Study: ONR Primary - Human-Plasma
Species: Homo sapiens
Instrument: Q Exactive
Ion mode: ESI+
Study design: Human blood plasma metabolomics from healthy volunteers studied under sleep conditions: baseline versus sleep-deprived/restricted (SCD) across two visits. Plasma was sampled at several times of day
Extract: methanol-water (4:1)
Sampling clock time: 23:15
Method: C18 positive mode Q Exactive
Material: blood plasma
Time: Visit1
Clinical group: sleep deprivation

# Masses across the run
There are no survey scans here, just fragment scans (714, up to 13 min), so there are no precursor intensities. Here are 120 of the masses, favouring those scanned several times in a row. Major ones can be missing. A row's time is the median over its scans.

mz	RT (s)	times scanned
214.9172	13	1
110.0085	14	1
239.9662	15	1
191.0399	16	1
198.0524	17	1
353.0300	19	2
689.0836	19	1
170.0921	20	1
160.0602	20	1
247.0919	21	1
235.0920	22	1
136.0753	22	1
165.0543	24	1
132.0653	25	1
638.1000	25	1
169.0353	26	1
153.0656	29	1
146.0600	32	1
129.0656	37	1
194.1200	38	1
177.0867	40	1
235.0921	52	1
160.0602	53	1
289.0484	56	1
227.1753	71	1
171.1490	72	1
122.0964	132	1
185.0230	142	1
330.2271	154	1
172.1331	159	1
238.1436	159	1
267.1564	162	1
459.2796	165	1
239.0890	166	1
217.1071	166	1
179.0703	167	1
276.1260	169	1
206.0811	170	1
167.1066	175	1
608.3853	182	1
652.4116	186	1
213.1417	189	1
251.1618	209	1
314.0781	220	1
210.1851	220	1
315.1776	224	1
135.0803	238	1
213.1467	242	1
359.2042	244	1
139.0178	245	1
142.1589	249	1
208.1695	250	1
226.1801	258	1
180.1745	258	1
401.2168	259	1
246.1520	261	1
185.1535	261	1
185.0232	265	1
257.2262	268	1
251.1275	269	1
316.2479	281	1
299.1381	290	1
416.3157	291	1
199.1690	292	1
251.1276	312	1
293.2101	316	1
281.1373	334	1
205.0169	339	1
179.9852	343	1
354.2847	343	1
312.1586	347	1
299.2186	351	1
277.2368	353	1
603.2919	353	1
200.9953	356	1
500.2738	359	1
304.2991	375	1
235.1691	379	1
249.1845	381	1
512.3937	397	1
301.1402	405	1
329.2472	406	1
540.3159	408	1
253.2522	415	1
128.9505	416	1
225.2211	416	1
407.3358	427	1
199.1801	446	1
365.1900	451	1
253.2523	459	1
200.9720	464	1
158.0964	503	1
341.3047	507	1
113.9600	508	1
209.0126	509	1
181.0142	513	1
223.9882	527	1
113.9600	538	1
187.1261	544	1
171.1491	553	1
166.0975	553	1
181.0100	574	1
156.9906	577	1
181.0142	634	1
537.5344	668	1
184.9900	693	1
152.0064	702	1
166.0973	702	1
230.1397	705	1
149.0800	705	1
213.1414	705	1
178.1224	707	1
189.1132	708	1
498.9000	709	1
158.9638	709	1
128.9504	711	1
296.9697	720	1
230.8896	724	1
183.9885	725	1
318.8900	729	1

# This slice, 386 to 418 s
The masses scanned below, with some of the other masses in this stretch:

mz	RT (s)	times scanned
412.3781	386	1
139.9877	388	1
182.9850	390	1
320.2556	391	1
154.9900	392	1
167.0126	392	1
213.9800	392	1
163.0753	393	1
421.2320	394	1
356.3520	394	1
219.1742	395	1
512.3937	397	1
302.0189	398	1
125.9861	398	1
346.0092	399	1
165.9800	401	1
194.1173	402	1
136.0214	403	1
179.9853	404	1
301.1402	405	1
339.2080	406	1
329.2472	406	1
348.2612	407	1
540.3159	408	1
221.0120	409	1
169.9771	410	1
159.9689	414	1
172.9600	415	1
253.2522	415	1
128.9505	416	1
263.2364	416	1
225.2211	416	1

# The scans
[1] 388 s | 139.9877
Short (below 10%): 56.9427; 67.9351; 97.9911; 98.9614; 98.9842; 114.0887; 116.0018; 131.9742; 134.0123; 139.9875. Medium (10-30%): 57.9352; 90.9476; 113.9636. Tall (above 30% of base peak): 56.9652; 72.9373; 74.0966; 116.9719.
Reads as inorganic or metal-containing ion. Estimated probability 0.80.

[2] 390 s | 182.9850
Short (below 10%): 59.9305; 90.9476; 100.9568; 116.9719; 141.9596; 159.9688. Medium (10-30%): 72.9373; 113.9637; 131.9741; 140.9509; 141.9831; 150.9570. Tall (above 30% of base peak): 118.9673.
Reads as inorganic or metal-containing ion. Estimated probability 0.80.

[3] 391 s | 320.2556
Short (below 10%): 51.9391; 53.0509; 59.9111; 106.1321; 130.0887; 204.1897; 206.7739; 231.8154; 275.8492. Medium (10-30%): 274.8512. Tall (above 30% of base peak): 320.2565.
Composition C18H35NNaO2+; not identified further. Another ion of the same compound would help confirm this.

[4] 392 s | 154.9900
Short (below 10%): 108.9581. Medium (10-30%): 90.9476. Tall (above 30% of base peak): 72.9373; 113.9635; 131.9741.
Reads as inorganic or metal-containing ion. Estimated probability 0.80.

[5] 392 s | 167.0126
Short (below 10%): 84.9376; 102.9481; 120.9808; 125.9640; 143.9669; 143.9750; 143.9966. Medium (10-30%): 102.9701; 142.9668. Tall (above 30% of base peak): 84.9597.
Reads as inorganic or metal-containing ion. Estimated probability 0.80.

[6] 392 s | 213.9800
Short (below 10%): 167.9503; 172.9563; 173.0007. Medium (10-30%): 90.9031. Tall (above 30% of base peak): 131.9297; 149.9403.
Reads as inorganic or metal-containing ion. Estimated probability 0.80.

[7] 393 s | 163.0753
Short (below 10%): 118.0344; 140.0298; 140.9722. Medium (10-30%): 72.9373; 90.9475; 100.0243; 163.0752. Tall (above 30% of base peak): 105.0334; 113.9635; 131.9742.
Composition C10H11O2+; not identified further. Some main peaks are unassigned, so the spectrum may be mixed.

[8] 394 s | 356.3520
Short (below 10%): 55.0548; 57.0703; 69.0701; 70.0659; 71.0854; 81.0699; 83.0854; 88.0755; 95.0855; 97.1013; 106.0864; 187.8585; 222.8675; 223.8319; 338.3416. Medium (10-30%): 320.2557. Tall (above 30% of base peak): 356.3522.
Tentative composition C22H46NO2+. Estimated probability 0.83.
Ranked candidates for C22H45NO2 [M+H]+:
- n-oleyldiethanolamine, CCCCCCCCC=CCCCCCCCCN(CCO)CCO 0.08
- other 0.92
Peak assignments:
- m/z 356.3522 C22H46NO2+ precursor
- m/z 338.3416 C22H44NO+ (H2O lost)
- m/z 106.0864 C4H12NO2+
- m/z 97.1013 C7H13+
- m/z 95.0855 C7H11+
- m/z 88.0755 C4H10NO+
- m/z 83.0854 C6H11+
- m/z 81.0699 C6H9+
- m/z 71.0854 C5H11+
- m/z 70.0659 C4H8N+
- m/z 69.0701 C5H9+
- m/z 57.0703 C4H9+
- m/z 55.0548 C4H7+

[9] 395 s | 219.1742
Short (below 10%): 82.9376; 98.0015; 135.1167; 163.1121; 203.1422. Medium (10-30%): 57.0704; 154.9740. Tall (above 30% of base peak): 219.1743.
Ion C15H23O+, likely [M+H]+ of C15H22O; structure open. Estimated probability 0.89.
Ranked candidates:
- 3,5-Di-tert-butylbenzaldehyde, CC(C)(C)c1cc(C=O)cc(C(C)(C)C)c1 as [M+H]+ 0.35
- 3,5-Di-tert-butyl-4-hydroxybenzyl alcohol, CC(C)(C)c1cc(CO)cc(C(C)(C)C)c1O as [M+H-H2O]+ 0.08
- other 0.57
Peak assignments:
- m/z 219.1743 C15H23O+ precursor
- m/z 203.1422 C14H19O+ (CH4 lost)
- m/z 163.1121 C11H15O+ (C4H8 lost)
- m/z 135.1167 C10H15+ (C5H8O lost)
- m/z 57.0704 C4H9+ (C11H14O lost)

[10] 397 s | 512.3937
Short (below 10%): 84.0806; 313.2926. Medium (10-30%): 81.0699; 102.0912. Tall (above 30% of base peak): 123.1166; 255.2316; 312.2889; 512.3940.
Ion C29H54NO6+, likely [M+H]+ of C29H53NO6; structure open. Estimated probability 0.77.
Ranked candidates for C29H53NO6 [M+H]+:
- CCCCCCCCCCCCCC(=O)OCCN1C(C)(C)CC(OC(=O)CCC(=O)O)CC1(C)C (in silico) 0.17
- other 0.83
Peak assignments:
- m/z 512.3940 C29H54NO6+ precursor
- m/z 312.2889 C19H38NO2+
- m/z 255.2316 C16H31O2+
- m/z 123.1166 C9H15+
- m/z 102.0912 C5H12NO+
- m/z 81.0699 C6H9+

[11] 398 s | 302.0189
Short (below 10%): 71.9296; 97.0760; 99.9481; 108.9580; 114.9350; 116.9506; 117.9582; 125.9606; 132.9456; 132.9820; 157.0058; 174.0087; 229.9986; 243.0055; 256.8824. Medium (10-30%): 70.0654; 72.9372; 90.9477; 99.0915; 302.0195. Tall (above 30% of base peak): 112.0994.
By mass alone: 99.0915 C5H11N2+, 97.0760 C5H9N2+, 70.0654 C4H8N+. Possible markers: 70.0654 (proline immonium).

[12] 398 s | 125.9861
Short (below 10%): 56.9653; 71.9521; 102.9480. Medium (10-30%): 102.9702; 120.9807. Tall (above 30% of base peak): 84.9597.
Likely calcium adduct ion: CaC3H4NO2+. Estimated probability 0.65.

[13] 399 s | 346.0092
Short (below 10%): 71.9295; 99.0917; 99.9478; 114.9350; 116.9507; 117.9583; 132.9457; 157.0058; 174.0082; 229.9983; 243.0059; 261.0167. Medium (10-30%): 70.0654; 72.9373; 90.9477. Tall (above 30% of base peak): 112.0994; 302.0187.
Likely iron adduct ion: FeC10H14N2O8+. Estimated probability 0.67.

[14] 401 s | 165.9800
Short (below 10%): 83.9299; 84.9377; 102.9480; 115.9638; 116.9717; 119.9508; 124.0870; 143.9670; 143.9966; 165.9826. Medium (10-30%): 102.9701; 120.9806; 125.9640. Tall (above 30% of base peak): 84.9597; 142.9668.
Reads as inorganic or metal-containing ion. Estimated probability 0.80.

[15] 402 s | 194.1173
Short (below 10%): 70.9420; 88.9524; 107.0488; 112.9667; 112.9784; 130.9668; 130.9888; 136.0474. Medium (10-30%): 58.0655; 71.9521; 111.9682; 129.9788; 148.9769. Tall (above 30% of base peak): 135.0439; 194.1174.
[M]+ of C11H16NO2; best candidate, uncertain: (4-carboxyphenyl)methyl-trimethylazanium, C[N+](C)(C)Cc1ccc(C(=O)O)cc1. Estimated probability 0.53.
Ranked candidates for C11H16NO2 [M]+:
- (4-carboxyphenyl)methyl-trimethylazanium, C[N+](C)(C)Cc1ccc(C(=O)O)cc1 0.53
- other 0.47
Peak assignments:
- m/z 194.1174 C11H16NO2+ precursor
- m/z 135.0439 C8H7O2+ (C3H9N lost)
- m/z 107.0488 C7H7O+ (C4H9NO lost)
- m/z 58.0655 C3H8N+ (C8H8O2 lost)

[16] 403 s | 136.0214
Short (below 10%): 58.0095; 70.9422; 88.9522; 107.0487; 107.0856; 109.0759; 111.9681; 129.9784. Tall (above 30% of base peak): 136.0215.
Reads as inorganic or metal-containing ion. Estimated probability 0.80.

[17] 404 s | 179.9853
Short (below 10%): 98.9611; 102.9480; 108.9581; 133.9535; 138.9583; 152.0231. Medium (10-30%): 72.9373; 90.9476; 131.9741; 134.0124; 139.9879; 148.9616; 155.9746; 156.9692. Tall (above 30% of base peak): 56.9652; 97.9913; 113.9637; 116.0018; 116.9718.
Reads as inorganic or metal-containing ion. Estimated probability 0.80.

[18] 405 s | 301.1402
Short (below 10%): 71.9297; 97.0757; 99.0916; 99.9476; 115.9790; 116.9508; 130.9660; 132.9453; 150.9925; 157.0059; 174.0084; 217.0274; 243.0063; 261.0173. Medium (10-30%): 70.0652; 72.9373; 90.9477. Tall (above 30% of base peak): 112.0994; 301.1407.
By mass alone: 99.0916 C5H11N2+, 70.0652 C4H8N+. Possible markers: 70.0652 (proline immonium).

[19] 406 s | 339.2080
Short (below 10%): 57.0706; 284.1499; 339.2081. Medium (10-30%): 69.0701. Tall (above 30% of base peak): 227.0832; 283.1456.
Neutral losses: C4H8 to 283.1456. By mass alone: 69.0701 C5H9+. Candidate ion formulas, none certain: C19H32O3P+, score 0.16; C20H32ClO2+, score 0.09.

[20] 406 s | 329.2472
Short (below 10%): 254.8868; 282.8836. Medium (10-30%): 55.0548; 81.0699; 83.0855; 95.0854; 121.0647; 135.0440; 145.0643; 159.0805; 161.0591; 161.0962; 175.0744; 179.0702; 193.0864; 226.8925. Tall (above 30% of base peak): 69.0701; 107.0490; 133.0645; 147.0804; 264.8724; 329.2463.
Tentatively Ginkgolic acid, CCCCCCC=CCCCCCCCc1cccc(O)c1C(=O)O or a related isomer (C22H34O3, [M+H-H2O]+). Estimated probability 0.55.
Peak assignments:
- m/z 329.2463 C22H33O2+ precursor
- m/z 175.0744 C11H11O2+ (C11H22 lost)
- m/z 161.0962 C11H13O+ (C11H20O lost)
- m/z 161.0591 C10H9O2+ (C12H24 lost)
- m/z 159.0805 C11H11O+ (C11H22O lost)
- m/z 147.0804 C10H11O+ (C12H22O lost)
- m/z 145.0643 C10H9O+ (C12H24O lost)
- m/z 135.0440 C8H7O2+ (C14H26 lost)
- m/z 133.0645 C9H9O+ (C13H24O lost)
- m/z 121.0647 C8H9O+
- m/z 107.0490 C7H7O+
- m/z 95.0854 C7H11+
- m/z 83.0855 C6H11+
- m/z 81.0699 C6H9+
- m/z 69.0701 C5H9+
- m/z 55.0548 C4H7+

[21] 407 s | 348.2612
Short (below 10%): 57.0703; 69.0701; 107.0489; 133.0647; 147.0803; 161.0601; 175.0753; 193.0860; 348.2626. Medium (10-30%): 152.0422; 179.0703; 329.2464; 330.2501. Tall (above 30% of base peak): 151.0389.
Tentative composition C22H35O3+. What was isolated is the M+1 isotope of that ion. Estimated probability 0.64.

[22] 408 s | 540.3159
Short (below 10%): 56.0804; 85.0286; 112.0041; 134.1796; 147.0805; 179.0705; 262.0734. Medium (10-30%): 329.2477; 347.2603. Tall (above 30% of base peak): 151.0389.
Tentative composition C28H46NO9+. Estimated probability 0.86.
Peak assignments:
- m/z 347.2603 C25H33N+•
- m/z 329.2477 C22H33O2+
- m/z 179.0705 C10H11O3+
- m/z 151.0389 C8H7O3+
- m/z 147.0805 C10H11O+
- m/z 85.0286 C4H5O2+

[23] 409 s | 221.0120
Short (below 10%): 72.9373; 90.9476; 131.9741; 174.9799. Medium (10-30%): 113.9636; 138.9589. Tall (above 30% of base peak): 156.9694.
Reads as inorganic or metal-containing ion. Estimated probability 0.80.

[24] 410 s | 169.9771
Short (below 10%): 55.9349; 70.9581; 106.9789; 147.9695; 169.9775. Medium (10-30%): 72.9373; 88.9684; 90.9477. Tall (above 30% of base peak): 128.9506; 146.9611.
Reads as inorganic or metal-containing ion. Estimated probability 0.80.

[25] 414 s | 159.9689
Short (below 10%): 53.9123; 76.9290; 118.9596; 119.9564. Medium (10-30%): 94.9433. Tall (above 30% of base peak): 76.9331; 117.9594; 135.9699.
Reads as inorganic or metal-containing ion. Estimated probability 0.80.

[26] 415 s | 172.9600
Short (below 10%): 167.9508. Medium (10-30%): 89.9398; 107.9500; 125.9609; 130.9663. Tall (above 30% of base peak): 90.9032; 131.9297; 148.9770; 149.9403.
Reads as inorganic or metal-containing ion. Estimated probability 0.80.

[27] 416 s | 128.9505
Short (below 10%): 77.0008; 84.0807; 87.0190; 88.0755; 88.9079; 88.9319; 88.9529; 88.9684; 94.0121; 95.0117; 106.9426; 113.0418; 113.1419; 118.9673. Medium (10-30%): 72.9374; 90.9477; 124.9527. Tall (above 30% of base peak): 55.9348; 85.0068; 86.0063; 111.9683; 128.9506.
Reads as inorganic or metal-containing ion. Estimated probability 0.80.

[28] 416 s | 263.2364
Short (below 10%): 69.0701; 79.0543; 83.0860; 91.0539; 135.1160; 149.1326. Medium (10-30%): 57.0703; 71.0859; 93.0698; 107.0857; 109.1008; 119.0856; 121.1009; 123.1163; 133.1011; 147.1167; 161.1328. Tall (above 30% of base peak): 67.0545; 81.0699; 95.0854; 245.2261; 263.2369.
Composition C18H31O+; not identified further. Estimated probability 1.00. Class: Fatty Acyls.
Peak assignments:
- m/z 263.2369 C18H31O+ precursor
- m/z 245.2261 C18H29+ (H2O lost)
- m/z 161.1328 C12H17+ (C6H14O lost)
- m/z 149.1326 C11H17+ (C7H14O lost)
- m/z 147.1167 C11H15+ (C7H16O lost)
- m/z 135.1160 C10H15+ (C8H16O lost)
- m/z 133.1011 C10H13+ (C8H18O lost)
- m/z 123.1163 C9H15+ (C9H16O lost)
- m/z 121.1009 C9H13+ (C9H18O lost)
- m/z 119.0856 C9H11+ (C9H20O lost)
- m/z 109.1008 C8H13+ (C10H18O lost)
- m/z 107.0857 C8H11+ (C10H20O lost)
- m/z 95.0854 C7H11+ (C11H20O lost)
- m/z 93.0698 C7H9+ (C11H22O lost)
- m/z 91.0539 C7H7+ (C11H24O lost)
- m/z 83.0860 C6H11+ (C12H20O lost)
- m/z 81.0699 C6H9+ (C12H22O lost)
- m/z 79.0543 C6H7+ (C12H24O lost)
- m/z 71.0859 C5H11+ (C13H20O lost)
- m/z 69.0701 C5H9+ (C13H22O lost)
- m/z 67.0545 C5H7+ (C13H24O lost)
- m/z 57.0703 C4H9+

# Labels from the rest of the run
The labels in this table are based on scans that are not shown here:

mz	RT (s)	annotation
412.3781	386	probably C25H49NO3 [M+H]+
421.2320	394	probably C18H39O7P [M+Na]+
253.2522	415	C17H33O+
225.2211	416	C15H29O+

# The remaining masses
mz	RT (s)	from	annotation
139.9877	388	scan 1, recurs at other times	probably an inorganic or metal-containing ion (perhaps background, or a peak's tail)
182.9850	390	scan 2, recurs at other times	probably an inorganic or metal-containing ion (perhaps background, or a peak's tail)
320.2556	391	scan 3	probably C18H35NNaO2+
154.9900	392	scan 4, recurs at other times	probably an inorganic or metal-containing ion (perhaps background, or a peak's tail)
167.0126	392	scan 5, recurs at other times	probably an inorganic or metal-containing ion (perhaps background, or a peak's tail)
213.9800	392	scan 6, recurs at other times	probably an inorganic or metal-containing ion (perhaps background, or a peak's tail)
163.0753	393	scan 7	probably C10H11O2+ (the spectrum may be mixed)
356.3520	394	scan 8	tentatively C22H46NO2+
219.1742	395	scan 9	probably C15H22O [M+H]+
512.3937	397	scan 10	probably C29H53NO6 [M+H]+
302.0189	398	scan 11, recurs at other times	unknown (perhaps background, or a peak's tail)
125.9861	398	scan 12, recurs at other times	probably a calcium adduct ion (perhaps background, or a peak's tail)
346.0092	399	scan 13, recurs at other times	probably an iron adduct ion (perhaps background, or a peak's tail)
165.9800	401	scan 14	probably an inorganic or metal-containing ion
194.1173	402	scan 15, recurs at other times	tentatively (4-carboxyphenyl)methyl-trimethylazanium, C11H16NO2 [M]+, usually a lab contaminant (perhaps background, or a peak's tail)
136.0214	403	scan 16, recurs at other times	probably an inorganic or metal-containing ion (perhaps background, or a peak's tail)
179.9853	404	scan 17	probably an inorganic or metal-containing ion
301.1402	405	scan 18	unknown
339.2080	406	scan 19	unknown
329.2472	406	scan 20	tentatively Ginkgolic acid or an isomer, C22H34O3 [M+H-H2O]+
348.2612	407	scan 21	perhaps an isotope peak of C22H35O3+
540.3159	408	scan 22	tentatively C28H46NO9+
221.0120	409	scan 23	probably an inorganic or metal-containing ion
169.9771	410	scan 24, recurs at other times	probably an inorganic or metal-containing ion (perhaps background, or a peak's tail)
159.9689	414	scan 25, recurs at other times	probably an inorganic or metal-containing ion (perhaps background, or a peak's tail)
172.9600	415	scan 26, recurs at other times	probably an inorganic or metal-containing ion (perhaps background, or a peak's tail)
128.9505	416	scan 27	probably an inorganic or metal-containing ion
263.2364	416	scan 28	C18H31O+